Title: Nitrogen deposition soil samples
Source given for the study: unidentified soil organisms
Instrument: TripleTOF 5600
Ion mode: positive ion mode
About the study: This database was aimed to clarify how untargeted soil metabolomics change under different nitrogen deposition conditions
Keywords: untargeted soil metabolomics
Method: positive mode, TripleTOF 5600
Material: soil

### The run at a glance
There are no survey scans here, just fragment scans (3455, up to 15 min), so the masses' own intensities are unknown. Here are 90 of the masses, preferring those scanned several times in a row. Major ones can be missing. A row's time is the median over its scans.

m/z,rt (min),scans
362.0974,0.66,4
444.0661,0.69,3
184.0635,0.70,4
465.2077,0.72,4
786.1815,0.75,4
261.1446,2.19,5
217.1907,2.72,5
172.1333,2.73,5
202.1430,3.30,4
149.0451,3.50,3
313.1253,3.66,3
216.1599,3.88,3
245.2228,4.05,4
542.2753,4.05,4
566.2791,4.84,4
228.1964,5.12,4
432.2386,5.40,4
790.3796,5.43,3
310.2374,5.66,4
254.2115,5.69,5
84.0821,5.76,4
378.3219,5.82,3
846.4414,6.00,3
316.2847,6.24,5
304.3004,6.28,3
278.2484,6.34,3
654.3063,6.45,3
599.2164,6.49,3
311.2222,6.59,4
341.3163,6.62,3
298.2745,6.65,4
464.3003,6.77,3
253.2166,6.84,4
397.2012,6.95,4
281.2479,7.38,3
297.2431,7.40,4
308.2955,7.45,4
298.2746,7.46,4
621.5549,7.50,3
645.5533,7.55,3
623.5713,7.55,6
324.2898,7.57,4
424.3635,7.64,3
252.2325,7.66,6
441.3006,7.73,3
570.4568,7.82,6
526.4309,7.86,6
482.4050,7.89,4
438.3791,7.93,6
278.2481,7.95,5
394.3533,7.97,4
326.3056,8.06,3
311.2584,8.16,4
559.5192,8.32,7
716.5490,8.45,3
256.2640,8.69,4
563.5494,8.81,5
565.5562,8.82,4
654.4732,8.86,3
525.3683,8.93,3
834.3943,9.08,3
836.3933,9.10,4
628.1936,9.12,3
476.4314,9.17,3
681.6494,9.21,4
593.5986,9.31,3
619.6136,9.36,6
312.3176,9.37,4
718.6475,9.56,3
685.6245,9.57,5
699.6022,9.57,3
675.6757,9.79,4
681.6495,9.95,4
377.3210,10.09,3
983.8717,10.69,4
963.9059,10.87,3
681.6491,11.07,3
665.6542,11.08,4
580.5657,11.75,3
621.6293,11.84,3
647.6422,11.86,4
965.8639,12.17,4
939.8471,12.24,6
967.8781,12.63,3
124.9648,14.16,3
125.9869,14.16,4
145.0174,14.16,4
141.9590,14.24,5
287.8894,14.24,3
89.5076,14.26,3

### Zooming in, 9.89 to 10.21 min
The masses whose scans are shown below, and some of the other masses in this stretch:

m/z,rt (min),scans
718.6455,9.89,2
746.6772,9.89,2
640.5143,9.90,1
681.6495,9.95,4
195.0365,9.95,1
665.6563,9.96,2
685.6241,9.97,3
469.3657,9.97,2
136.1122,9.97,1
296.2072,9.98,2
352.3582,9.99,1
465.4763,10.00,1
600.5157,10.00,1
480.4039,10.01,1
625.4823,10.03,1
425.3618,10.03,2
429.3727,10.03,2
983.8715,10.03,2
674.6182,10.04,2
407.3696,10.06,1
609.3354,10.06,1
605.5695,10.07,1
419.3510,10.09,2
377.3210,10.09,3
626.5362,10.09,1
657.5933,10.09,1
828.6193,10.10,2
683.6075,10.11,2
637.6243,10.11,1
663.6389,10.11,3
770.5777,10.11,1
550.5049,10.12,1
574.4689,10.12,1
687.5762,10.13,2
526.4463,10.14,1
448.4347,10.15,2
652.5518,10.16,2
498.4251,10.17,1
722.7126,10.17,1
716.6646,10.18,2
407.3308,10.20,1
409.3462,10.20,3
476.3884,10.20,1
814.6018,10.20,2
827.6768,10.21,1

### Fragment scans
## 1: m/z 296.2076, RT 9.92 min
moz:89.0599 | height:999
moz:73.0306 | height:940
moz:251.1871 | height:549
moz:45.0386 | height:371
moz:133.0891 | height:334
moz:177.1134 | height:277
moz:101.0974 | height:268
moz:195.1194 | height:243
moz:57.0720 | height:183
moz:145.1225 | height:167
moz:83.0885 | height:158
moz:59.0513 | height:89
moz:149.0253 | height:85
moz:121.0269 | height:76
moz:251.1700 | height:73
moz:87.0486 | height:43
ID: The ion is C13H30NO6+.
Peak assignments: 89.0599 C4H9O2+ | 101.0974 C6H13O+ | 145.1225 C8H17O2+ | 177.1134 C8H17O4+ | 251.1871 C12H27O5+

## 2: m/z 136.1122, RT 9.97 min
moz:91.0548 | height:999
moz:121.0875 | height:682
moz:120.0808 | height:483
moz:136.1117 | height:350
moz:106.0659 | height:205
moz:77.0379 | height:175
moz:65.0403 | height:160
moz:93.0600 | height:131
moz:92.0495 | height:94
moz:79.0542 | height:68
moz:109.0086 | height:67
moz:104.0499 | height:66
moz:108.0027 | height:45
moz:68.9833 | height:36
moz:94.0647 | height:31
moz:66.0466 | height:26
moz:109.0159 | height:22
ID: The ion is C9H14N+.
Peak assignments: 77.0379 C6H5+ | 79.0542 C6H7+ | 91.0548 C7H7+ | 92.0495 C6H6N+ | 106.0659 C7H8N+ | 120.0808 C8H10N+ | 136.1117 precursor

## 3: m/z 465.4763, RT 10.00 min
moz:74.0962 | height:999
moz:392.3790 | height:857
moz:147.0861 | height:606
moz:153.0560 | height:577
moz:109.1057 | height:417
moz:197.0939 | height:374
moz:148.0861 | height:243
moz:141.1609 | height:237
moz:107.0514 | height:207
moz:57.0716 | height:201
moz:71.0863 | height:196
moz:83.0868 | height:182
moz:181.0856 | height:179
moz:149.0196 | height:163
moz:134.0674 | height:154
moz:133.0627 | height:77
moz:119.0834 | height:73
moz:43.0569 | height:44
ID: By mass alone: 83.0868 C6H11+, 74.0962 C4H12N+, 71.0863 C5H11+. Formula: undetermined. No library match.

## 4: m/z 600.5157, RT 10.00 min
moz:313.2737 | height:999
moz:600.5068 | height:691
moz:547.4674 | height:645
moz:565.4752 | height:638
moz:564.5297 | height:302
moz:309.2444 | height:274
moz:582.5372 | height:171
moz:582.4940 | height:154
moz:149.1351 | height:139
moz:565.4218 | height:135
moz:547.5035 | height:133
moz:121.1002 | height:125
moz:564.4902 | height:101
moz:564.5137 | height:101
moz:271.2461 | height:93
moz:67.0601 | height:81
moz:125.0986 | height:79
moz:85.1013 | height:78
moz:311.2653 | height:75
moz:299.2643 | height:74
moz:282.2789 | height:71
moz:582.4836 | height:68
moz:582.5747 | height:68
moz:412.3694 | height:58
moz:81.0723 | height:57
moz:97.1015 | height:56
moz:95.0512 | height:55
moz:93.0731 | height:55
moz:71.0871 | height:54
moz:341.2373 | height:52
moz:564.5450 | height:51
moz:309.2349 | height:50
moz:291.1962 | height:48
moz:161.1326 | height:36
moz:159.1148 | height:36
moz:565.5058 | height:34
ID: By mass alone: 97.1015 C7H13+, 85.1013 C6H13+, 71.0871 C5H11+. Formula: undetermined. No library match.

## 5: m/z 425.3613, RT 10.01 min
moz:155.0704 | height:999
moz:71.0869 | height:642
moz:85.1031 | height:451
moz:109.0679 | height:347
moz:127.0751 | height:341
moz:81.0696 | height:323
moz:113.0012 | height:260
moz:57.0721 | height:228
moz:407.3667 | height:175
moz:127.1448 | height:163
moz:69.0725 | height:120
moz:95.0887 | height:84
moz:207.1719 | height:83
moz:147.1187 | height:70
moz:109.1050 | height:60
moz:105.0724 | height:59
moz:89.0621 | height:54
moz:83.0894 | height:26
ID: DINCH, C26H48O4, [M+H]+, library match (level 2). SMILES CC(C)CCCCCCOC(=O)C1CCCCC1C(=O)OCCCCCCC(C)C.
Peak assignments: 71.0869 C5H11+ from *CCC(C)C | 81.0696 C6H9+ | 127.0751 C7H11O2+ | 155.0704 C8H11O3+

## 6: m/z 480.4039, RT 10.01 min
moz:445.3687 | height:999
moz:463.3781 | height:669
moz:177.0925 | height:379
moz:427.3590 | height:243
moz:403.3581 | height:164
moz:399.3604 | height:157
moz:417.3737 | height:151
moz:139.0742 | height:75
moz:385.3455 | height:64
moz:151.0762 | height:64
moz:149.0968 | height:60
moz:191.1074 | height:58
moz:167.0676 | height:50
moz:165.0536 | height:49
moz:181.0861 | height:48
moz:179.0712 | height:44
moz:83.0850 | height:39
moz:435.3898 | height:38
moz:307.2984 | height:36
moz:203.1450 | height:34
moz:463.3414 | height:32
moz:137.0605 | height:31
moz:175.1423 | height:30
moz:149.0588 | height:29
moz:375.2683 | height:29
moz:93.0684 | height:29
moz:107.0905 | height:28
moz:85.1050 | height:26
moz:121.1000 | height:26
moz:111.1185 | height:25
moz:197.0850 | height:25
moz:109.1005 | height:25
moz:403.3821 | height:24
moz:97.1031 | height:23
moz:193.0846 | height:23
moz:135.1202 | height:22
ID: The ion is C29H54NO4+.
Peak assignments: 139.0742 C8H11O2+ | 149.0968 C10H13O+ | 151.0762 C9H11O2+ | 165.0536 C9H9O3+ | 177.0925 C11H13O2+ | 179.0712 C10H11O3+ | 181.0861 C10H13O3+ | 191.1074 C12H15O2+ | 385.3455 C27H45O+ | 399.3604 C28H47O+ | 403.3581 C27H47O2+ | 417.3737 C28H49O2+ | 427.3590 C29H47O2+ | 445.3687 C29H49O3+ | 463.3781 C29H51O4+

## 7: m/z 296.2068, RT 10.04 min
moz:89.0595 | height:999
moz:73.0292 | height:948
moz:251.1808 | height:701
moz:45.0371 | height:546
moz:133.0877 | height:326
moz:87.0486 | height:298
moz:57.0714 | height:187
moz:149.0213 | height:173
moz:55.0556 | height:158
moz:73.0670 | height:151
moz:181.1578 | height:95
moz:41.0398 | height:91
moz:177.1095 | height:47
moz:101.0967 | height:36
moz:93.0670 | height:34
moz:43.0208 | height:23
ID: The ion is C13H30NO6+.
Peak assignments: 41.0398 C3H5+ | 55.0556 C4H7+ | 57.0714 C4H9+ | 73.0292 C3H5O2+ | 89.0595 C4H9O2+ | 181.1578 C12H21O+

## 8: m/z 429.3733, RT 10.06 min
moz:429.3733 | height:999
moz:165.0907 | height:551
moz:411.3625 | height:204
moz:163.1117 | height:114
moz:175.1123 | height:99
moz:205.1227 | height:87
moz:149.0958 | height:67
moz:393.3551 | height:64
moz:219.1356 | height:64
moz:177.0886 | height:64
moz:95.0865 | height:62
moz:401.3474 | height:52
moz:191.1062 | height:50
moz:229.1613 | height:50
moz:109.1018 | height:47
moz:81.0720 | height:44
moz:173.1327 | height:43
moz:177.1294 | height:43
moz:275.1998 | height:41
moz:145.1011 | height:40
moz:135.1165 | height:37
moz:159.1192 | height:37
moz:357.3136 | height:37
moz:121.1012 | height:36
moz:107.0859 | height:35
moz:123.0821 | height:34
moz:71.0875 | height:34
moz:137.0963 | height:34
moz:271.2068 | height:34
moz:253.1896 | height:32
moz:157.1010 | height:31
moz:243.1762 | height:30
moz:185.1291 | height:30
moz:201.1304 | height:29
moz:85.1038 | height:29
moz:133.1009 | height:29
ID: The ion is C29H49O2+.
Peak assignments: 95.0865 C7H11+ | 107.0859 C8H11+ | 109.1018 C8H13+ | 121.1012 C9H13+ | 123.0821 C8H11O+ | 133.1009 C10H13+ | 135.1165 C10H15+ | 137.0963 C9H13O+ | 145.1011 C11H13+ | 149.0958 C10H13O+ | 157.1010 C12H13+ | 163.1117 C11H15O+ | 165.0907 C10H13O2+ | 173.1327 C13H17+ | 175.1123 C12H15O+ | 191.1062 C12H15O2+ | 205.1227 C13H17O2+ | 243.1762 C17H23O+ | 271.2068 C19H27O+ | 275.1998 C18H27O2+ | 357.3136 C25H41O+ | 393.3551 C29H45+ | 411.3625 C29H47O+ | 429.3733 precursor

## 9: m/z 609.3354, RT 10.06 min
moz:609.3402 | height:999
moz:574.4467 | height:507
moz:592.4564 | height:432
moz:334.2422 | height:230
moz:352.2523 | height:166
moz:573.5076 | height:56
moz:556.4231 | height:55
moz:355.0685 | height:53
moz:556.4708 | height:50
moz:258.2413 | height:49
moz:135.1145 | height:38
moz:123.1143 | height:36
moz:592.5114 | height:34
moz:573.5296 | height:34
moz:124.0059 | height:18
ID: The ion is C34H50NaO8+. This ion alone may not settle the call. Much of the strong signal is not assigned to this ion.

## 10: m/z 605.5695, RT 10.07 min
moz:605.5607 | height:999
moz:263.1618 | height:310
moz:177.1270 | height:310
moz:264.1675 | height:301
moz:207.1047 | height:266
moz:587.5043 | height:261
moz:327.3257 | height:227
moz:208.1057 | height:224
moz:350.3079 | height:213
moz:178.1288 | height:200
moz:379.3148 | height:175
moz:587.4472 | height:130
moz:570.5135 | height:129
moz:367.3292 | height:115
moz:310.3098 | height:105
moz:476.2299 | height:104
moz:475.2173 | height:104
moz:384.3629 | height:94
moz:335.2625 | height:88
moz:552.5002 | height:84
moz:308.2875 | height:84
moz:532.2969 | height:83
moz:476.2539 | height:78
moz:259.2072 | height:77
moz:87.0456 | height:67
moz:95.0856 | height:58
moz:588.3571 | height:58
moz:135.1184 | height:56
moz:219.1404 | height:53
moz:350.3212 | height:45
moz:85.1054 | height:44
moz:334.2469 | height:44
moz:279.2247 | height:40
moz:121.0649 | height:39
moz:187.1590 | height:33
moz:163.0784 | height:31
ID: By mass alone: 135.1184 C10H15+, 95.0856 C7H11+, 87.0456 C4H7O2+. Formula: undetermined. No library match.

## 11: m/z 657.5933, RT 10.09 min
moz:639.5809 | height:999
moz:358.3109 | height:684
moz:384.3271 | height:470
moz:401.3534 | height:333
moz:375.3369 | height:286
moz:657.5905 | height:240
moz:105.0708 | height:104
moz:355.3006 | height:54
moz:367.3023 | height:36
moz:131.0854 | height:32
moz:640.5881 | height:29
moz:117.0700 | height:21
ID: Ion formula probably C42H77N2O3+.
Peak assignments: 105.0708 C8H9+ | 355.3006 C25H39O+ | 358.3109 C24H40NO+ | 375.3369 C24H43N2O+ | 384.3271 C26H42NO+ | 401.3534 C26H45N2O+ | 639.5809 C42H75N2O2+ | 657.5905 precursor

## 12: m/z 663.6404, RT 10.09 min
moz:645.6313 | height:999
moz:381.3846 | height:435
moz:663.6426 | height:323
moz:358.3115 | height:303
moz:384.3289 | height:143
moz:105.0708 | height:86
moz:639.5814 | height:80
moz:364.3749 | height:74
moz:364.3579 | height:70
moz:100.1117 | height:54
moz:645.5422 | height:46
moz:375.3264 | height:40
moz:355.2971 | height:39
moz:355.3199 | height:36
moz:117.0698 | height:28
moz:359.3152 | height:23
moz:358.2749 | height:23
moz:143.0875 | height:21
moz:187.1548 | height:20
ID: Ion formula probably C42H83N2O3+. Class: Fatty Acyls.
Peak assignments: 100.1117 C6H14N+ | 105.0708 C8H9+ | 358.3115 C24H40NO+ | 364.3579 C24H46NO+ | 381.3846 C24H49N2O+ | 645.6313 C42H81N2O2+ | 663.6426 precursor

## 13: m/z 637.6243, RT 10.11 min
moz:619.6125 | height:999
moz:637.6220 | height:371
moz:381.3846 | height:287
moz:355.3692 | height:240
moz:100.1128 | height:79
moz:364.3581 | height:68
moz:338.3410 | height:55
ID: The ion is C40H81N2O3+.
Peak assignments: 100.1128 C6H14N+ | 338.3410 C22H44NO+ | 355.3692 C22H47N2O+ | 364.3581 C24H46NO+ | 381.3846 C24H49N2O+ | 619.6125 C40H79N2O2+ | 637.6220 precursor

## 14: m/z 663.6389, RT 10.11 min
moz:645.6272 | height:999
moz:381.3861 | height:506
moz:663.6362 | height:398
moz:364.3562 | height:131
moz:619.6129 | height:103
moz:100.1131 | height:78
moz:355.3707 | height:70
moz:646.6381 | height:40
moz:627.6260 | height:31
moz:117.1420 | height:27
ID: Ion formula probably C42H83N2O3+.
Peak assignments: 100.1131 C6H14N+ | 355.3707 C22H47N2O+ | 364.3562 C24H46NO+ | 381.3861 C24H49N2O+ | 619.6129 C40H79N2O2+ | 645.6272 C42H81N2O2+ | 663.6362 precursor

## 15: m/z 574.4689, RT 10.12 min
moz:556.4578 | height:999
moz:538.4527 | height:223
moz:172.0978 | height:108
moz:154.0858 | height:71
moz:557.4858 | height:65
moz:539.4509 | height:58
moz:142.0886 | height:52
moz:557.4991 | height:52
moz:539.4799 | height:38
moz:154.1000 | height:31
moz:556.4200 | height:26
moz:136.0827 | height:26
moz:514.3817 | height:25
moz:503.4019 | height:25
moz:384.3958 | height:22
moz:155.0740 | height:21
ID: Likely formula C32H63NO7 ([M+H]+, ion C32H64NO7+).
Peak assignments: 154.0858 C8H12NO2+ | 172.0978 C8H14NO3+ | 538.4527 C32H60NO5+ | 556.4578 C32H62NO6+

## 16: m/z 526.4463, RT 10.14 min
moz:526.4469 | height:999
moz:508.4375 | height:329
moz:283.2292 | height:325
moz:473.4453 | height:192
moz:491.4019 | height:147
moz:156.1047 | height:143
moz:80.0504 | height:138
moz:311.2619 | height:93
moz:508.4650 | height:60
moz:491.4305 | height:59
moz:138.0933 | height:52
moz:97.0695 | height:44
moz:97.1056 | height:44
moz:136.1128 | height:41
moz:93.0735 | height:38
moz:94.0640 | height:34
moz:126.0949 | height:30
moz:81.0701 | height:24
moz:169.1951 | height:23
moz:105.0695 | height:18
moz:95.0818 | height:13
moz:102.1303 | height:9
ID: Ion formula probably C31H60NO5+.
Peak assignments: 80.0504 C5H6N+ | 81.0701 C6H9+ | 94.0640 C6H8N+ | 105.0695 C8H9+ | 136.1128 C9H14N+ | 169.1951 C12H25+ | 283.2292 C17H31O3+ | 508.4375 C31H58NO4+ | 526.4469 precursor

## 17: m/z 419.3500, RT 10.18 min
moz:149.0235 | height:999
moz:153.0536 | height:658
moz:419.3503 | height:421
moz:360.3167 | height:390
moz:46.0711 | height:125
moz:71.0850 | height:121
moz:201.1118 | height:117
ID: Ion formula probably C27H47O3+. A better scan would help confirm this.

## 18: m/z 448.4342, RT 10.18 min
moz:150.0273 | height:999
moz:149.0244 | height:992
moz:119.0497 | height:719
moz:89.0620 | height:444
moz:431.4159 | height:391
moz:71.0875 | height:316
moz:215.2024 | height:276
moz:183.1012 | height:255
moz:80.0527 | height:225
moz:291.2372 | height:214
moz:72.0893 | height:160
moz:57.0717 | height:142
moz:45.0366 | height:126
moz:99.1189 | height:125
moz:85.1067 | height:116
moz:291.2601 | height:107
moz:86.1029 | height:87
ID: The ion is C26H58NO4+. A better scan would help confirm this.

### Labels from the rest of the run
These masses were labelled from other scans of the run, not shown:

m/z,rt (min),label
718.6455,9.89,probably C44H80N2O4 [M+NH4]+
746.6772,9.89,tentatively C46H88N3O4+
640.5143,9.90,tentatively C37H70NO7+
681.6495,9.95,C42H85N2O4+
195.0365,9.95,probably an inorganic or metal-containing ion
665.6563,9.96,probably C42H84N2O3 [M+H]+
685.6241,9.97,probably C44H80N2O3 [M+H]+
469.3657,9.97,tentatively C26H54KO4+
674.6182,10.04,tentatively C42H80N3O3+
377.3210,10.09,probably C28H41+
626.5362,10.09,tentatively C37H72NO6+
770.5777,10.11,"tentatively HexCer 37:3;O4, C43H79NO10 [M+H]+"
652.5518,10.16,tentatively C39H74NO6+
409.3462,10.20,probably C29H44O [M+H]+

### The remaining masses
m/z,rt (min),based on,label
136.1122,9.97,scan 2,C9H14N+
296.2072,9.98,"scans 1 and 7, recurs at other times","C13H30NO6+ (perhaps background, or a peak's tail)"
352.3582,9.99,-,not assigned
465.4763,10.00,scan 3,not assigned
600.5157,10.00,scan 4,not assigned
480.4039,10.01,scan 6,C29H54NO4+
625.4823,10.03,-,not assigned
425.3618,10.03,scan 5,"putatively DINCH, C26H48O4 [M+H]+, usually a lab contaminant"
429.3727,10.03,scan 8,C29H49O2+
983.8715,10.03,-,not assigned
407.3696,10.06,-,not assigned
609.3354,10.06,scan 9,probably C34H50NaO8+ (the spectrum may be mixed)
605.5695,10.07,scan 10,not assigned
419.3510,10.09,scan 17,tentatively C27H47O3+
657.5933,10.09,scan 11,tentatively C42H77N2O3+
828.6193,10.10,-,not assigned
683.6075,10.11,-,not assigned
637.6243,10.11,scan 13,C40H81N2O3+
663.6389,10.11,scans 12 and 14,tentatively C42H83N2O3+
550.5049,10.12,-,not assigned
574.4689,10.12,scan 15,probably C32H63NO7 [M+H]+
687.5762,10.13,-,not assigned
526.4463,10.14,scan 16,tentatively C31H60NO5+
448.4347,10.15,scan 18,probably C26H58NO4+
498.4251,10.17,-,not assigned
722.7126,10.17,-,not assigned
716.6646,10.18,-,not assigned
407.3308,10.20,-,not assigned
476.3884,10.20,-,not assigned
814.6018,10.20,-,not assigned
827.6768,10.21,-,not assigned